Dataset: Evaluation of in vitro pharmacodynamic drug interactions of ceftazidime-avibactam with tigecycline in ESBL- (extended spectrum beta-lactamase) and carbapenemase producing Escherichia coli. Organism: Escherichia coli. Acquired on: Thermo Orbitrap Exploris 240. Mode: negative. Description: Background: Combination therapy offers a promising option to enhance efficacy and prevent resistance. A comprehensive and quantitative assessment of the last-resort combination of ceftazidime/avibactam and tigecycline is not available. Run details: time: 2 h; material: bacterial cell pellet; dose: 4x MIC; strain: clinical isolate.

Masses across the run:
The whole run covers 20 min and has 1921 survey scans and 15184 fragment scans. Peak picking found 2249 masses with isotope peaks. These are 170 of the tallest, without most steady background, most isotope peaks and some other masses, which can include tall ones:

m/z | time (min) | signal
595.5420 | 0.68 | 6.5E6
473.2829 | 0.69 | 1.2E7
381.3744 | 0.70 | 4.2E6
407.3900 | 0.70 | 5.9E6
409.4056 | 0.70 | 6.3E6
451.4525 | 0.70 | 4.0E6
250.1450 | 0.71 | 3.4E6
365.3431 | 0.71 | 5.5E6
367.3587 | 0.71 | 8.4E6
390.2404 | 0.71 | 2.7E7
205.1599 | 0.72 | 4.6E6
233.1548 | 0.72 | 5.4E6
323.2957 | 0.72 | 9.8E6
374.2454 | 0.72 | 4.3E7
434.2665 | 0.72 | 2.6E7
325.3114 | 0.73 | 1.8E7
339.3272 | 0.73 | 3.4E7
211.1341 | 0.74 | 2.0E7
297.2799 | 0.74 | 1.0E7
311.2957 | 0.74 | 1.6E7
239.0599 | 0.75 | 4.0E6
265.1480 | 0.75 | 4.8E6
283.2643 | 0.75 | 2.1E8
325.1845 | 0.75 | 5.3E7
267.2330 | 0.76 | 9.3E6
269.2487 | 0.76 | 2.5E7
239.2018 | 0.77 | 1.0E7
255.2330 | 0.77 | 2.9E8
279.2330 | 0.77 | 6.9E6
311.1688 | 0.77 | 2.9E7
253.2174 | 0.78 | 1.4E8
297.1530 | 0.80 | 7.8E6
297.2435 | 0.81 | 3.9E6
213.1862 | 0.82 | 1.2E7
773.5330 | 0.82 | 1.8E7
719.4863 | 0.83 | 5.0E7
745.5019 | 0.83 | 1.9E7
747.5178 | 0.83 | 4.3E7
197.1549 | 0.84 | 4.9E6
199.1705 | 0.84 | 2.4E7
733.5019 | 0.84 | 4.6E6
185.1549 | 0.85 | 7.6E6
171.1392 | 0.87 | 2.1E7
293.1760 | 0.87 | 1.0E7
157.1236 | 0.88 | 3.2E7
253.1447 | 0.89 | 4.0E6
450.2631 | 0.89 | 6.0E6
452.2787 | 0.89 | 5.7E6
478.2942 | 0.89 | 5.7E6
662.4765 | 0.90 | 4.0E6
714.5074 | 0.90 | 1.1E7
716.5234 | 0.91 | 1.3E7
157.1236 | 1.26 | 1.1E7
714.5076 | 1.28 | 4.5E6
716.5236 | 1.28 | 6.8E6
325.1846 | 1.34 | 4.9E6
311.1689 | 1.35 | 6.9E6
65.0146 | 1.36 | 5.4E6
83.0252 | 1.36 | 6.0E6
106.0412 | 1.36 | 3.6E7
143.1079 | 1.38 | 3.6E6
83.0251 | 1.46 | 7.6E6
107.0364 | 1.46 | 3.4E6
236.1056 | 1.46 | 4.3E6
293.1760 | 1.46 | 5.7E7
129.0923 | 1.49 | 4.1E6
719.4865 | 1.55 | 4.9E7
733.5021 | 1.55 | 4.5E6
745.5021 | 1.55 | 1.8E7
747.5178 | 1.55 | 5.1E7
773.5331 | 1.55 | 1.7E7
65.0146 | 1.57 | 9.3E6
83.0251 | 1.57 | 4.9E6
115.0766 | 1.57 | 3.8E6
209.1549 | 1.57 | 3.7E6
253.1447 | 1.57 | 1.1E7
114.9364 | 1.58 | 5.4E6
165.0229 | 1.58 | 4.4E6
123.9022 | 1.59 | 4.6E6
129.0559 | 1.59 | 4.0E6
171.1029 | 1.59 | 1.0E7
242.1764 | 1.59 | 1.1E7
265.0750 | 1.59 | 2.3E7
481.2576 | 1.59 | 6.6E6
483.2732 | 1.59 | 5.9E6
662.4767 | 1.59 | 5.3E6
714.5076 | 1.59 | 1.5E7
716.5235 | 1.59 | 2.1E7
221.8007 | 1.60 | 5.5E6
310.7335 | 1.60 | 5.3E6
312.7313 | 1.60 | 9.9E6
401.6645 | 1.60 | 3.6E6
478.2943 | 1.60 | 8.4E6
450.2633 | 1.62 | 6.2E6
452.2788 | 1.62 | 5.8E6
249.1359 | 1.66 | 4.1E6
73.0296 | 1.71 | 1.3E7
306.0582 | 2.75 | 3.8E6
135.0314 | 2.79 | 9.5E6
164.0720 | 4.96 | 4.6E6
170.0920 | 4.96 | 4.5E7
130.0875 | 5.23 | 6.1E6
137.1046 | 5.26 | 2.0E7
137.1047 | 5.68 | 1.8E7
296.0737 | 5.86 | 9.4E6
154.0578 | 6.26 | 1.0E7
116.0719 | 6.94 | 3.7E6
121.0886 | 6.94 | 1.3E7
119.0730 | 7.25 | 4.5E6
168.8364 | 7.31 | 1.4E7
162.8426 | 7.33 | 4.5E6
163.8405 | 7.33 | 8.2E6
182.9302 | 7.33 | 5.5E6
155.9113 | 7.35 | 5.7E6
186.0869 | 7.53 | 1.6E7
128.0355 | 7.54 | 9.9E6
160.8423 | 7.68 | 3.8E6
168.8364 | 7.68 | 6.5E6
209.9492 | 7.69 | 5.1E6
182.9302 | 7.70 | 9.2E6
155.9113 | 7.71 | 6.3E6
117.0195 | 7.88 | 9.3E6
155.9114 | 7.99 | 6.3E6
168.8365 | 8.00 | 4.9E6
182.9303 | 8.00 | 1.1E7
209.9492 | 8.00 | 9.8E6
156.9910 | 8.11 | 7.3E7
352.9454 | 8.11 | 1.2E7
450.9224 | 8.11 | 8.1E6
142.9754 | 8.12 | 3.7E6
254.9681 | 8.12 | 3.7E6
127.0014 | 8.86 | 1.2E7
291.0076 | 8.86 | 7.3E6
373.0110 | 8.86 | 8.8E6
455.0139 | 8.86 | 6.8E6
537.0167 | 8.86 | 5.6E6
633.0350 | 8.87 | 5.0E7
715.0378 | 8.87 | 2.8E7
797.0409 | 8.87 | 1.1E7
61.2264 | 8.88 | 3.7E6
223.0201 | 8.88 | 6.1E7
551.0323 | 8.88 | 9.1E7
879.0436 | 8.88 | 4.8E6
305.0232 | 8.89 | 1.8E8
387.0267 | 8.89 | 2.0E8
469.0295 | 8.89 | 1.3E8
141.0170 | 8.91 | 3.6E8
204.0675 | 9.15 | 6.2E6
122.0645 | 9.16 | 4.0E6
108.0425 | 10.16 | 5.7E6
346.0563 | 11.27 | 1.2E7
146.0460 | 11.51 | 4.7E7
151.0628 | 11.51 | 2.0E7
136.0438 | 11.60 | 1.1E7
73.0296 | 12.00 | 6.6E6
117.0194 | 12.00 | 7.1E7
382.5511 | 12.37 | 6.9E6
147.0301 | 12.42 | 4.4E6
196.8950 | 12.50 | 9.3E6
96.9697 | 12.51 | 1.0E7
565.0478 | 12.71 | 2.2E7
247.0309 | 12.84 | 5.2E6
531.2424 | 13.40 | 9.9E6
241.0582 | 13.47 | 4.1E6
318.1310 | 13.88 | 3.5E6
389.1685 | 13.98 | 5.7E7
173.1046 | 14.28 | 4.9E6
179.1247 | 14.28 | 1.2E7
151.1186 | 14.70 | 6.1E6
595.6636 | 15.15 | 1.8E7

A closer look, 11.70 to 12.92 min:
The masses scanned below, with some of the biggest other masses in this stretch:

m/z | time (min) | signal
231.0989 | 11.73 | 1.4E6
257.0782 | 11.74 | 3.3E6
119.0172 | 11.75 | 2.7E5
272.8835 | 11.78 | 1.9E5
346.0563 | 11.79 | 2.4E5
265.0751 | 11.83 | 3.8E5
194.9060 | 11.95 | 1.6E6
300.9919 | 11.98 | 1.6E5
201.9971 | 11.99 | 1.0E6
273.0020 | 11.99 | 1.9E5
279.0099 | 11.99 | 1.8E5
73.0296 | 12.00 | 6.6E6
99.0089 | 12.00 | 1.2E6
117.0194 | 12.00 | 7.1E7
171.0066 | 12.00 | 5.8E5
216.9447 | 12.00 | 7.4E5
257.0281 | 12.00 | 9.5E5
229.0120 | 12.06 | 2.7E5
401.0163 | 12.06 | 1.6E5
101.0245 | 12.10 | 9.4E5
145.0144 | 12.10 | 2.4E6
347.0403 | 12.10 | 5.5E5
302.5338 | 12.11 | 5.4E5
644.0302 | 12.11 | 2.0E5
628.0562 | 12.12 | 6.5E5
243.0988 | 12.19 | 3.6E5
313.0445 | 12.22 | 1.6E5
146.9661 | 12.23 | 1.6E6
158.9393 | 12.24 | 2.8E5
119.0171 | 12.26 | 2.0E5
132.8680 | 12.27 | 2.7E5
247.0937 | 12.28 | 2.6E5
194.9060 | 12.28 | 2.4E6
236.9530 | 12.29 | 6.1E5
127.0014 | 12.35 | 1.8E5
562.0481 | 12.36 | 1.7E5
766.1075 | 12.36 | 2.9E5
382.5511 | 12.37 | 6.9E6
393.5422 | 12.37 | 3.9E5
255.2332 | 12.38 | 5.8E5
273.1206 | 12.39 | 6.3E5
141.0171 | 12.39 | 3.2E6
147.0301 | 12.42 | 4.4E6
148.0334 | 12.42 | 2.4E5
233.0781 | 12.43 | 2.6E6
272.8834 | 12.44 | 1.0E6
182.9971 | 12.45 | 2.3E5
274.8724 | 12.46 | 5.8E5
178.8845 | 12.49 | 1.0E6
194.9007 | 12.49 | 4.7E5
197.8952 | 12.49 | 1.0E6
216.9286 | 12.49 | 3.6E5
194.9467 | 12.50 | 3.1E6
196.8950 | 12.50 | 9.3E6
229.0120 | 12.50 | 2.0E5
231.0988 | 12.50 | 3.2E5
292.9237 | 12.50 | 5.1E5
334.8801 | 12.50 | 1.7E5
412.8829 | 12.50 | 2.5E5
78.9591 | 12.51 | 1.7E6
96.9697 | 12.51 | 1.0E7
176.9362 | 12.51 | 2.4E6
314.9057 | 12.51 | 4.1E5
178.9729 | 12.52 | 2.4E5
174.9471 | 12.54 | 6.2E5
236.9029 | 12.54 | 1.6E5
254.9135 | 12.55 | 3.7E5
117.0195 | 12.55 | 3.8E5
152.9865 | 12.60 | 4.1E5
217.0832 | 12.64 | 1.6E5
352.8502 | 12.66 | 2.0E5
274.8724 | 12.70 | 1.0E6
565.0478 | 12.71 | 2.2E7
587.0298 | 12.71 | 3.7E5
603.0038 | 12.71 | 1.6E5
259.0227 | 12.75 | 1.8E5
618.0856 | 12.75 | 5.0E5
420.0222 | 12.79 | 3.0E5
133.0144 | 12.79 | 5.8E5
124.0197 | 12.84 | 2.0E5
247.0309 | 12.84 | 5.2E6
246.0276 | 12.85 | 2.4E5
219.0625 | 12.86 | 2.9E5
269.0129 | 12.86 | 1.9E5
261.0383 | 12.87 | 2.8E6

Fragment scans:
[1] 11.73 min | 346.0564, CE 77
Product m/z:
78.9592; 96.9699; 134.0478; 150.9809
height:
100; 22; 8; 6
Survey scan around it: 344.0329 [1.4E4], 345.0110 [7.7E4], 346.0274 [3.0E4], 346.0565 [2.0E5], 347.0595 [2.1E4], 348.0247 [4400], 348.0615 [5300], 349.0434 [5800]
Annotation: [M-H]- of C10H14N5O7P, probably adenosine 5'-monophosphate, Nc1ncnc2c1ncn2C1OC(COP(=O)(O)O)C(O)C1O. Confidence 0.86. Likely class: Purine nucleotides.
Structure candidates for C10H14N5O7P [M-H]-, most likely first:
- 0.86 adenosine 5'-monophosphate, Nc1ncnc2c1ncn2C1OC(COP(=O)(O)O)C(O)C1O
- 0.14 none of these
Peak assignments:
- 78.9592: O3P- metaphosphate
- 96.9699: H2O4P- dihydrogen phosphate
- 134.0478: C5H4N5- deprotonated adenine

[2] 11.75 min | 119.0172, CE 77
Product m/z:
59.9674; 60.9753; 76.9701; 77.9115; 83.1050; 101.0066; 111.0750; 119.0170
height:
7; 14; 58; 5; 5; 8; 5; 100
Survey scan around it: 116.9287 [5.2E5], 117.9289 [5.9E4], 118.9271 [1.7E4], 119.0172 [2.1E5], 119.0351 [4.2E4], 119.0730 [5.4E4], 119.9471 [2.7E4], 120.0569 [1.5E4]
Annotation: Ion formula probably C4H7O2S-. Confidence 0.51. Likely class: Sulfonyls.
Peak assignments:
- 60.9753: CHOS- (loss of C3H6O)
- 76.9701: CHO2S- (loss of C3H6)
- 101.0066: C4H5OS- (loss of H2O)
- 119.0170: C4H7O2S- (precursor)

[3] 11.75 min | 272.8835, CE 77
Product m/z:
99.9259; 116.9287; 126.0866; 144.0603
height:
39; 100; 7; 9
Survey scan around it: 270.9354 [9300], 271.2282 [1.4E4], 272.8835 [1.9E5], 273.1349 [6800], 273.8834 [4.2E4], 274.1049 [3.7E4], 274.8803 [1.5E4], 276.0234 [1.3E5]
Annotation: Reads as inorganic or metal-containing ion. Confidence 0.65.

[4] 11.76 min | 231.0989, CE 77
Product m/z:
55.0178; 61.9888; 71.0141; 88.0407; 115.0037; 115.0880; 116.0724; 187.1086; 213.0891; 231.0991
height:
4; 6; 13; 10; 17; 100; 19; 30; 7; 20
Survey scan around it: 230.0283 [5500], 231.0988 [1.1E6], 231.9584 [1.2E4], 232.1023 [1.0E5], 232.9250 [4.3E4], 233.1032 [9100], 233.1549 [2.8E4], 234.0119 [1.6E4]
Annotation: Tentatively H-val-asp-oh, CC(C)C(N)C(=O)NC(CC(=O)O)C(=O)O or a related isomer (C9H16N2O5, [M-H]-). Confidence 0.65. Likely class: Carboxylic acids and derivatives.
Peak assignments:
- 71.0141: C3H3O2-
- 88.0407: C3H6NO2-
- 115.0037: C4H3O4-
- 115.0880: C5H11N2O-
- 116.0724: C5H10NO2-
- 187.1086: C8H15N2O3- (loss of CO2)
- 213.0891: C9H13N2O4- (loss of H2O)
- 231.0991: C9H15N2O5- (precursor)

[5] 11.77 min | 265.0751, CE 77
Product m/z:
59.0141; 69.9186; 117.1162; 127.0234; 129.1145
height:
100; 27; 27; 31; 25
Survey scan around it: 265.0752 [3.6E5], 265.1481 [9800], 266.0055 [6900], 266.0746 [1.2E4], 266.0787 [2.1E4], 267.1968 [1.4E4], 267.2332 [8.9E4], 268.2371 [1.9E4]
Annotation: Ion formula probably C10H17O6S-. A better scan would help confirm this. Confidence 0.86.
Peak assignments:
- 59.0141: C2H3O2-
- 127.0234: C6H7OS-

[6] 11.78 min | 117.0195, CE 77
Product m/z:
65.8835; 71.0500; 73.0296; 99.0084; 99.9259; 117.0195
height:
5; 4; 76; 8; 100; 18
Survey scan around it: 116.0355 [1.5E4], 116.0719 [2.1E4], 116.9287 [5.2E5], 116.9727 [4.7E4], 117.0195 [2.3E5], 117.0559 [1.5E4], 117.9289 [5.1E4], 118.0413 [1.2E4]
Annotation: Composition C4H5O4-; not identified further. The spectrum may be mixed.

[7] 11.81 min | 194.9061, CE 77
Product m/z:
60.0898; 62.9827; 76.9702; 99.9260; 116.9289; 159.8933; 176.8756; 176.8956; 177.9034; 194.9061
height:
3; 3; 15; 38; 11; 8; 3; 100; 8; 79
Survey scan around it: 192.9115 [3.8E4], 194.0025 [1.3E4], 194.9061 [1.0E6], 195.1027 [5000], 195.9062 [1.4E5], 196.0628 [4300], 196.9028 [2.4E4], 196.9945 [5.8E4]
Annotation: Reads as inorganic or metal-containing ion. Confidence 0.80.

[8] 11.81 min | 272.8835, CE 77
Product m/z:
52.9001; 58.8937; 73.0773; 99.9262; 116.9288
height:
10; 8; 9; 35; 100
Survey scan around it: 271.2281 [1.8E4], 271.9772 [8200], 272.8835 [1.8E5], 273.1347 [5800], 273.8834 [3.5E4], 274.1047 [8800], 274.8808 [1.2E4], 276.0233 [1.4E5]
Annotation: Reads as inorganic or metal-containing ion. A better scan would help confirm this. Confidence 0.78.

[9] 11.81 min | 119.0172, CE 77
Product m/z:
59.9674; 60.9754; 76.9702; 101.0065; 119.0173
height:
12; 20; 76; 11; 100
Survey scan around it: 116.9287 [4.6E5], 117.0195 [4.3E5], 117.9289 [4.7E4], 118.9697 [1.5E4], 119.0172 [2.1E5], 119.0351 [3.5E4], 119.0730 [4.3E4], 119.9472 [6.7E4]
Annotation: Ion formula probably C4H7O2S-. Confidence 0.51. Likely class: Sulfonyls.
Peak assignments:
- 60.9754: CHOS- (loss of C3H6O)
- 76.9702: CHO2S- (loss of C3H6)
- 101.0065: C4H5OS- (loss of H2O)
- 119.0173: C4H7O2S- (precursor)

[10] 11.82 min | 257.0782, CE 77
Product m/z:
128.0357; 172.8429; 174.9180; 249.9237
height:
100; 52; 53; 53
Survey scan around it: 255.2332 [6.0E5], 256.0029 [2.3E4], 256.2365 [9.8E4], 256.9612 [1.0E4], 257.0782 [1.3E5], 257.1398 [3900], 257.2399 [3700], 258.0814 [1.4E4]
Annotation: Composition C10H13N2O6-; not identified further. Some main peaks are unassigned, so the spectrum may be mixed.

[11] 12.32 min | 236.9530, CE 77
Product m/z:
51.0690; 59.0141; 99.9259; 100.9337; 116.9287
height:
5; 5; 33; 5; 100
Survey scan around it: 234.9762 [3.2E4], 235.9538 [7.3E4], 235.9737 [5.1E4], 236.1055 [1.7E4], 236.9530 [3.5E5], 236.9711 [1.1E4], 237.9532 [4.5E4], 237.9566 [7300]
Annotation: Reads as inorganic or metal-containing ion. A better scan would help confirm this. Confidence 0.78.

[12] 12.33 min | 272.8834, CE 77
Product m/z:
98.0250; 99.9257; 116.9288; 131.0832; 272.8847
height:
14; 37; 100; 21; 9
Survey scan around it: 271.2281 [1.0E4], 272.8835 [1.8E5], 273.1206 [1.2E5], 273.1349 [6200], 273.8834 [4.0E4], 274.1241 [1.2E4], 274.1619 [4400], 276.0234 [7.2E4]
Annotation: Reads as inorganic or metal-containing ion. A better scan would help confirm this. Confidence 0.78.

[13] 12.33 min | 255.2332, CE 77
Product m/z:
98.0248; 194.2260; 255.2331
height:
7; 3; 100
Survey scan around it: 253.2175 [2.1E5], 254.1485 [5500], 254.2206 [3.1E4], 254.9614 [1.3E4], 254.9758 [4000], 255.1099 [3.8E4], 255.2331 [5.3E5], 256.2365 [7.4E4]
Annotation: Ion formula probably C16H31O2-. A better scan would help confirm this.

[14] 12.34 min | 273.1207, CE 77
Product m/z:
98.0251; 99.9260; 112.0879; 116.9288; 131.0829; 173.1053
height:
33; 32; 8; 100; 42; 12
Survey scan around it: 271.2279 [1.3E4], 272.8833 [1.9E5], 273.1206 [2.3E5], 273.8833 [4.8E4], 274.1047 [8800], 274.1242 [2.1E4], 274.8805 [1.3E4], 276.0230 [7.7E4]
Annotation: Ion formula probably C10H17N4O5-. Some main peaks are unassigned, so the spectrum may be mixed.

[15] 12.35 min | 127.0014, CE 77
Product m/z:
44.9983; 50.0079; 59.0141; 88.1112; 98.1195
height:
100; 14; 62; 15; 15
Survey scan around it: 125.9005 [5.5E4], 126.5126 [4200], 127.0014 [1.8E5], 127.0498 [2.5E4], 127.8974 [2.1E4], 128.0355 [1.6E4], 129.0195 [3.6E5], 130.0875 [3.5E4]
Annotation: Probably not a sample metabolite as such: salt cluster ion, C3H4O4Na-. A better scan would help confirm this. Confidence 0.95.

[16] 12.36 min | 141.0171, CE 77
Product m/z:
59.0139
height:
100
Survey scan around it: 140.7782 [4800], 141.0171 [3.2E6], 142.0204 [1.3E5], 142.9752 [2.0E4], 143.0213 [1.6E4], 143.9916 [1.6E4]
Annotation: Ion formula probably C4H6NaO4-. This ion alone may not settle the call. Confidence 0.75.
Peak assignments:
- 59.0139: C2H3O2- (loss of C2H3NaO2)

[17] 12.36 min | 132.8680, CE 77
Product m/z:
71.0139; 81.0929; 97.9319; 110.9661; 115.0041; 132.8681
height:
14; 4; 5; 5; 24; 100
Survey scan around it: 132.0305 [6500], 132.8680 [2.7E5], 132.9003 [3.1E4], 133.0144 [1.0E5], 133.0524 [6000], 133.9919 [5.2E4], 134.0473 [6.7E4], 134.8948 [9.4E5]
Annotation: No confident match or formula.

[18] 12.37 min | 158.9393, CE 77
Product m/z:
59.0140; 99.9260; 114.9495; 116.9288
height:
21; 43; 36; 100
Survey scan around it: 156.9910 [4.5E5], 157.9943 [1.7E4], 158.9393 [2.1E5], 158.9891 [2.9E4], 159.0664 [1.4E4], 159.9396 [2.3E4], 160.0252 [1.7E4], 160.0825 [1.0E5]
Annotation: Reads as inorganic or metal-containing ion. Confidence 0.80.

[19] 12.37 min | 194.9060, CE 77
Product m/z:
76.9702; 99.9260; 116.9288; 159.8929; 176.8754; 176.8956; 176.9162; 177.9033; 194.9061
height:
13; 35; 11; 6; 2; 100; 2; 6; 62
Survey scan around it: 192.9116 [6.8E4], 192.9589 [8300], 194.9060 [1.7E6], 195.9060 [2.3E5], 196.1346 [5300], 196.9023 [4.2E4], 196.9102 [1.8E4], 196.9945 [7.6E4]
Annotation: Reads as inorganic or metal-containing ion. Confidence 0.80.

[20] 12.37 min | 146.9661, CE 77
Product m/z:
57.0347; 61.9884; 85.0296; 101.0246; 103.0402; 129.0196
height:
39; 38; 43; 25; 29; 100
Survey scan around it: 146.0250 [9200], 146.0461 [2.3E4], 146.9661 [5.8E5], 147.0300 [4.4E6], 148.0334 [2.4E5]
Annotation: No confident match or formula. The spectrum may be mixed.

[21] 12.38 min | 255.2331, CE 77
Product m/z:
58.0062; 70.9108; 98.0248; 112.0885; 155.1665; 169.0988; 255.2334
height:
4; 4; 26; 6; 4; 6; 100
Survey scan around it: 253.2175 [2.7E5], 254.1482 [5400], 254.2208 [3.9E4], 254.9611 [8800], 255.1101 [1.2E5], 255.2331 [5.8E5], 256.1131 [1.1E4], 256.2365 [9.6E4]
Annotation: Ion formula probably C16H31O2-. Possibly formed in the source.

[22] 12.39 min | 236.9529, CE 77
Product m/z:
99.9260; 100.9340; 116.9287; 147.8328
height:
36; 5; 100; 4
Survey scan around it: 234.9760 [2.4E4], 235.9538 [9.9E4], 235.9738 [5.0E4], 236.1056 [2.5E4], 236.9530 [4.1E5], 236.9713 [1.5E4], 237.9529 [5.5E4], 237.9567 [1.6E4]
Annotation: Reads as inorganic or metal-containing ion. A better scan would help confirm this. Confidence 0.78.

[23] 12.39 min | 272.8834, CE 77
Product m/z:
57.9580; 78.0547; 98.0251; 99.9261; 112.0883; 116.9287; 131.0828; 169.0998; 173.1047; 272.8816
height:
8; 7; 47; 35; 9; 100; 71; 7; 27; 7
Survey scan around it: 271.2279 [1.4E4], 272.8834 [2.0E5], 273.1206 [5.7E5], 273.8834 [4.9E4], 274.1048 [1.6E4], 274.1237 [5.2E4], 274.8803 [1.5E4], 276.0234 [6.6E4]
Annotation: Reads as inorganic or metal-containing ion. A better scan would help confirm this. Confidence 0.78. The spectrum may be mixed.

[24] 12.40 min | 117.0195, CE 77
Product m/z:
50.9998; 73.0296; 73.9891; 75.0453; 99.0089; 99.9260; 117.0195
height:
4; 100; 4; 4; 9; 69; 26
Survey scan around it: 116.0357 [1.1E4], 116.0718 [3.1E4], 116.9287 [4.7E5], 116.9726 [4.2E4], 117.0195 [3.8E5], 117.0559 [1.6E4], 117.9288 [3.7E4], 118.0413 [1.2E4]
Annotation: Tentatively Succinic acid, O=C(O)CCC(=O)O (C4H6O4, [M-H]-). Confidence 0.60. The spectrum may be mixed.
Structure candidates for C4H6O4 [M-H]-, most likely first:
- 0.60 Succinic acid, O=C(O)CCC(=O)O
- 0.40 none of these
Peak assignments:
- 73.0296: C3H5O2- (loss of CO2)
- 99.0089: C4H3O3- (loss of H2O)
- 117.0195: C4H5O4- (precursor)

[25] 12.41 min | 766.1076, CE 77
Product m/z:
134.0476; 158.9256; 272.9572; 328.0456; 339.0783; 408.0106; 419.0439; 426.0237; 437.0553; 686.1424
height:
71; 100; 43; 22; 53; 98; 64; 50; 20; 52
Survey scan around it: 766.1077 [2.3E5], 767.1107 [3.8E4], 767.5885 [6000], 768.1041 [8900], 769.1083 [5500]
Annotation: [M-H]- of C21H36N7O16P3S, probably Coenzyme a, CC(C)(COP(=O)(O)OP(=O)(O)OCC1OC(n2cnc3c(N)ncnc32)C(O)C1OP(=O)(O)O)C(O)C(=O)NCCC(=O)NCCS. Confidence 0.75. Likely class: Purine nucleotides.
Structure candidates for C21H36N7O16P3S [M-H]-, most likely first:
- 0.75 Coenzyme a, CC(C)(COP(=O)(O)OP(=O)(O)OCC1OC(n2cnc3c(N)ncnc32)C(O)C1OP(=O)(O)O)C(O)C(=O)NCCC(=O)NCCS
- 0.25 none of these
Peak assignments:
- 134.0476: C5H4N5- deprotonated adenine
- 686.1424: C21H34N7O13P2S- (loss of HPO3)

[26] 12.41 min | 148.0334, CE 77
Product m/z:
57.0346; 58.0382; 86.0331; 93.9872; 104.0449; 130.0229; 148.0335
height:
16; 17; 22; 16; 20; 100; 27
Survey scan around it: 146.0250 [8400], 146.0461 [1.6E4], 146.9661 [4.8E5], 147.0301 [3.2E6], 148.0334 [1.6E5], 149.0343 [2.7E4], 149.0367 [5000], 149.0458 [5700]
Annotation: Composition C5H7O5-; not identified further. The selected precursor is its M+1 isotope peak.

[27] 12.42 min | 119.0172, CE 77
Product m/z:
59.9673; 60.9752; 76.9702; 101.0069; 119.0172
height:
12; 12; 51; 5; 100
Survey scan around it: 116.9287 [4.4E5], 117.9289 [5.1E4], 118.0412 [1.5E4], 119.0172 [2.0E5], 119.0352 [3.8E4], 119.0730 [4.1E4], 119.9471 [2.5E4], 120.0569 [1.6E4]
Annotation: Ion formula probably C4H7O2S-. Confidence 0.51. Likely class: Sulfonyls.
Peak assignments:
- 60.9752: CHOS- (loss of C3H6O)
- 76.9702: CHO2S- (loss of C3H6)
- 101.0069: C4H5OS- (loss of H2O)
- 119.0172: C4H7O2S- (precursor)

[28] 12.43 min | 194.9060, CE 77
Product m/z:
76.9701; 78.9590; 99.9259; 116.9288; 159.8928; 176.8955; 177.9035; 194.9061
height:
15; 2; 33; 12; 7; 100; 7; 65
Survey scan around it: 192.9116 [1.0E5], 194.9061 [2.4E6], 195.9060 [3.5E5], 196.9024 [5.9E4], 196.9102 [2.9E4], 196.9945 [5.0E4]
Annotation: Reads as inorganic or metal-containing ion. Confidence 0.80.

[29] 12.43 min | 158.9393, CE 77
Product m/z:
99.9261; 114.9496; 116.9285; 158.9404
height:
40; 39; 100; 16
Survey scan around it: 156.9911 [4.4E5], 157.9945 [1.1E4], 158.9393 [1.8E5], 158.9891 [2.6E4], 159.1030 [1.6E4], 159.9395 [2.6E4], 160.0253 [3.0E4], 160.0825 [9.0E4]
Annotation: Reads as metal adduct ion. Confidence 0.82.

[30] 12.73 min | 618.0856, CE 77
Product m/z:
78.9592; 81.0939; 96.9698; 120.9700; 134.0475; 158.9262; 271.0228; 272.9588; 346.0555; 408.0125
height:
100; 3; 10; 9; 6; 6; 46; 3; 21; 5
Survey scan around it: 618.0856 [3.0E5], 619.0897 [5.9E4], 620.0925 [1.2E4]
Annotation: Composition C17H26N5O16P2-; not identified further. Confidence 1.00. Likely class: Purine nucleotides.
Peak assignments:
- 78.9592: O3P-
- 96.9698: H2O4P-
- 120.9700: C2H2O4P-
- 134.0475: C5H4N5-
- 271.0228: C7H12O9P-

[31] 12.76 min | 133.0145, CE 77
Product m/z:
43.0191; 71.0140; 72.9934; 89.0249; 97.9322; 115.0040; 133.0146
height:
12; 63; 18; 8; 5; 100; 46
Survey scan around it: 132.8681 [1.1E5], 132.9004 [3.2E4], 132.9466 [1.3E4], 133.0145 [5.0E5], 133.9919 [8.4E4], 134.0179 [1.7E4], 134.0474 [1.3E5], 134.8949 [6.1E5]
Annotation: Neutral formula C4H6O5 ([M-H]-); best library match Malic acid, SMILES O=C(O)CC(O)C(=O)O. No standard was run, so an isomer is possible. (Organic acids and derivatives > Hydroxy acids and derivatives).
Peak assignments:
- 43.0191: C2H3O- (loss of C2H2O4)
- 71.0140: C3H3O2- (loss of CH2O3)
- 72.9934: C2HO3- (loss of C2H4O2)
- 89.0249: C3H5O3- (loss of CO2)
- 115.0040: C4H3O4- (loss of H2O)
- 133.0146: C4H5O5- (precursor)

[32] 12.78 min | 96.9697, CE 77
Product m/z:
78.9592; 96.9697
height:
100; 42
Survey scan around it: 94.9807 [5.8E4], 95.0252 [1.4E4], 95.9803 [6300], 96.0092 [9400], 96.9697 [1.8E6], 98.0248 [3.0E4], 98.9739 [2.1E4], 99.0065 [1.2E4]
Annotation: Composition H2O4P-; not identified further. Possibly formed in the source. Confidence 0.98.
Peak assignments:
- 78.9592: O3P- (loss of H2O)
- 96.9697: H2O4P- (precursor)

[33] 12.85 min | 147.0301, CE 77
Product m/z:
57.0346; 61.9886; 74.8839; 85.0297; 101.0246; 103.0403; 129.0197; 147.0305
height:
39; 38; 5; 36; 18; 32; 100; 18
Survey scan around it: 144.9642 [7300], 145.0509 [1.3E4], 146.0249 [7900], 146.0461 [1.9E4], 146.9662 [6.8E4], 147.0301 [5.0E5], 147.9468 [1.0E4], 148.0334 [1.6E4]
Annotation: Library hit: 2-Hydroxyglutaric acid; C5H8O5; [M-H]-; OC(=O)C(O)CCC(=O)O. Class: Hydroxy acids and derivatives.
Peak assignments:
- 57.0346: C3H5O- (loss of C2H2O4)
- 85.0297: C4H5O2- (loss of CH2O3)
- 101.0246: C4H5O3- (loss of CH2O2)
- 103.0403: C4H7O3- (loss of CO2)
- 129.0197: C5H5O4- (loss of H2O)
- 147.0305: C5H7O5- (precursor)

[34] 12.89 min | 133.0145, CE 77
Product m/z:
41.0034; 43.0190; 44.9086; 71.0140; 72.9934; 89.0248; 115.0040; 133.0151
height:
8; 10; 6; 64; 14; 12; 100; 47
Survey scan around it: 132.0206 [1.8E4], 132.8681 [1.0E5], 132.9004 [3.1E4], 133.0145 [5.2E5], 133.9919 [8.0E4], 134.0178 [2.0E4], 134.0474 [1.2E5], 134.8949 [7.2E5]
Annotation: Malic acid, C4H6O5, [M-H]-, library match (level 2). SMILES O=C(O)CC(O)C(=O)O. Class: Organic acids and derivatives > Hydroxy acids and derivatives.
Peak assignments:
- 41.0034: C2HO- (loss of C2H4O4)
- 43.0190: C2H3O- (loss of C2H2O4)
- 71.0140: C3H3O2- (loss of CH2O3)
- 72.9934: C2HO3- (loss of C2H4O2)
- 89.0248: C3H5O3- (loss of CO2)
- 115.0040: C4H3O4- (loss of H2O)
- 133.0151: C4H5O5- (precursor)

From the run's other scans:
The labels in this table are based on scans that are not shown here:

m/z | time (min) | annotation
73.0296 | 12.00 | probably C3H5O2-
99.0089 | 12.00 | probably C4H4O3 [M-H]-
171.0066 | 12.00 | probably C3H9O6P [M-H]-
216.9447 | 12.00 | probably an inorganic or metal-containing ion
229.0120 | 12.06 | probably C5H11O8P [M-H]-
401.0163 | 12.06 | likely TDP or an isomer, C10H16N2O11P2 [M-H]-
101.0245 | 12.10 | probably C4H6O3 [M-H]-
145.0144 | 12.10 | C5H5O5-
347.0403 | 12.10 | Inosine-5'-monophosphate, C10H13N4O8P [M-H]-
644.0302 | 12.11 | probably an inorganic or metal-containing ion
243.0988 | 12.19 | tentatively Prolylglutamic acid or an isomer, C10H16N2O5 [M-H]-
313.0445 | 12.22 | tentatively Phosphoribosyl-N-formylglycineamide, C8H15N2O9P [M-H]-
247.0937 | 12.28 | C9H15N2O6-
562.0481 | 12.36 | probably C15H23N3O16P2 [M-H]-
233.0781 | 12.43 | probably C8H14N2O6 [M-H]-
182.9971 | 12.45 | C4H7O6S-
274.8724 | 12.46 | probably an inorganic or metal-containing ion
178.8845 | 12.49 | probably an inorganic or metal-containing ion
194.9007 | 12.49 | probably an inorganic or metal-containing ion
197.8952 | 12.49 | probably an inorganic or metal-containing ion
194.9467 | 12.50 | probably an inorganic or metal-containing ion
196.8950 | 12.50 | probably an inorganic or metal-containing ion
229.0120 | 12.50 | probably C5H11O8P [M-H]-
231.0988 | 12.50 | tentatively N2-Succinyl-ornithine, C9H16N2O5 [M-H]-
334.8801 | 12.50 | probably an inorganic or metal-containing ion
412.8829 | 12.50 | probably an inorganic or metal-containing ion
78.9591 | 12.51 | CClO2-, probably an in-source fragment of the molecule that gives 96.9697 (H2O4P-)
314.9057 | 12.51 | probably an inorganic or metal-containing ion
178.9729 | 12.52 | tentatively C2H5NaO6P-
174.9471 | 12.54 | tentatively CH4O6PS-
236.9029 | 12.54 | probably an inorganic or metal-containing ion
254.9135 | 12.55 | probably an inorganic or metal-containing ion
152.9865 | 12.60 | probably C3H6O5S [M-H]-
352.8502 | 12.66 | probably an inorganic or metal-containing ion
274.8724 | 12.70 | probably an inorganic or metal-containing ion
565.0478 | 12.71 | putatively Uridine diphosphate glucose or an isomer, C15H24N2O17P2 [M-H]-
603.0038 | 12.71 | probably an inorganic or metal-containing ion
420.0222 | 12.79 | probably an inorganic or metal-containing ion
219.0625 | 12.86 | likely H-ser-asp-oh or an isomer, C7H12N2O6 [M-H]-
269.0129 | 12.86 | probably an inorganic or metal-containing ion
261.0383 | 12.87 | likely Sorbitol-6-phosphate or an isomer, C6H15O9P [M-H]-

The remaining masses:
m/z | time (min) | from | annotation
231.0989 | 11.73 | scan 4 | tentatively H-val-asp-oh or an isomer, C9H16N2O5 [M-H]-
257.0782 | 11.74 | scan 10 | probably C10H13N2O6- (the spectrum may be mixed)
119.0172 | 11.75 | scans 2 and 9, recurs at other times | tentatively C4H7O2S- (perhaps background, or a peak's tail)
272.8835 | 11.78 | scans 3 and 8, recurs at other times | probably an inorganic or metal-containing ion (perhaps background, or a peak's tail)
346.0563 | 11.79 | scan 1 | likely adenosine 5'-monophosphate, C10H14N5O7P [M-H]-
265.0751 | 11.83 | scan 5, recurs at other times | tentatively C10H17O6S- (perhaps background, or a peak's tail)
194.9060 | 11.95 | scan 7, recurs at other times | probably an inorganic or metal-containing ion (perhaps background, or a peak's tail)
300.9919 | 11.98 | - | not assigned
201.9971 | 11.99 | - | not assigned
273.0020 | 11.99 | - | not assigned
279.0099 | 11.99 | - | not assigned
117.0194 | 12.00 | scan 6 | probably C4H5O4- (the spectrum may be mixed)
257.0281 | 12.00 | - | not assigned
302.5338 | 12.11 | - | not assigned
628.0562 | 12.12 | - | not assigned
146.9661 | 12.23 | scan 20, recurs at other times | not assigned (perhaps background, or a peak's tail)
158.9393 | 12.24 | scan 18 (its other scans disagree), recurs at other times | probably an inorganic or metal-containing ion (perhaps background, or a peak's tail)
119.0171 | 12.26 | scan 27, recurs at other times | tentatively C4H7O2S- (perhaps background, or a peak's tail)
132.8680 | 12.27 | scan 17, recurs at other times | not assigned (perhaps background, or a peak's tail)
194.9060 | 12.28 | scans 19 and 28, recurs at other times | probably an inorganic or metal-containing ion (perhaps background, or a peak's tail)
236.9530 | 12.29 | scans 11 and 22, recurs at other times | probably an inorganic or metal-containing ion (perhaps background, or a peak's tail)
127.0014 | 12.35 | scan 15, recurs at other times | probably a salt cluster ion (perhaps background, or a peak's tail)
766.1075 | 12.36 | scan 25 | likely Coenzyme a, C21H36N7O16P3S [M-H]-
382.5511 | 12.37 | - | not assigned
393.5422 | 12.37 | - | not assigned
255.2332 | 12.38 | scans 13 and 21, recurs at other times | tentatively C16H31O2- (perhaps background, or a peak's tail)
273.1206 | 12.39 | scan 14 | tentatively C10H17N4O5- (the spectrum may be mixed)
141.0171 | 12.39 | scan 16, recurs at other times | tentatively C4H6NaO4- (perhaps background, or a peak's tail)
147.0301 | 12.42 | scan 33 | putatively 2-Hydroxyglutaric acid, C5H8O5 [M-H]-
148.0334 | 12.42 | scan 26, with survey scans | probably an isotope peak of 147.0301
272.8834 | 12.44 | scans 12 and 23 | probably an inorganic or metal-containing ion
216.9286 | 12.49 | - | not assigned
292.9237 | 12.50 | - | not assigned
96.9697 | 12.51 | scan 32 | probably H2O4P-
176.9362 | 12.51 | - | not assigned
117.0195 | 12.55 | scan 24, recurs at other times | tentatively Succinic acid, C4H6O4 [M-H]- (the spectrum may be mixed) (perhaps background, or a peak's tail)
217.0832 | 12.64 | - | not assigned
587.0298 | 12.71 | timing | probably [M+Na-2H]- of the molecule that gives 565.0478 (putatively Uridine diphosphate glucose or an isomer)
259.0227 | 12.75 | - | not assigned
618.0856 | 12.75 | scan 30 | C17H26N5O16P2-
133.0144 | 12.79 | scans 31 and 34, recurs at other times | putatively Malic acid, C4H6O5 [M-H]- (perhaps background, or a peak's tail)
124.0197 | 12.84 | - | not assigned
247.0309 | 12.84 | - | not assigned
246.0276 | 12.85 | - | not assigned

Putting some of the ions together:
- At 12.71 min, 2 masses probably come from one molecule, putatively Uridine diphosphate glucose or an isomer (C15H24N2O17P2): 565.0478 [M-H]- and 587.0298 [M+Na-2H]-.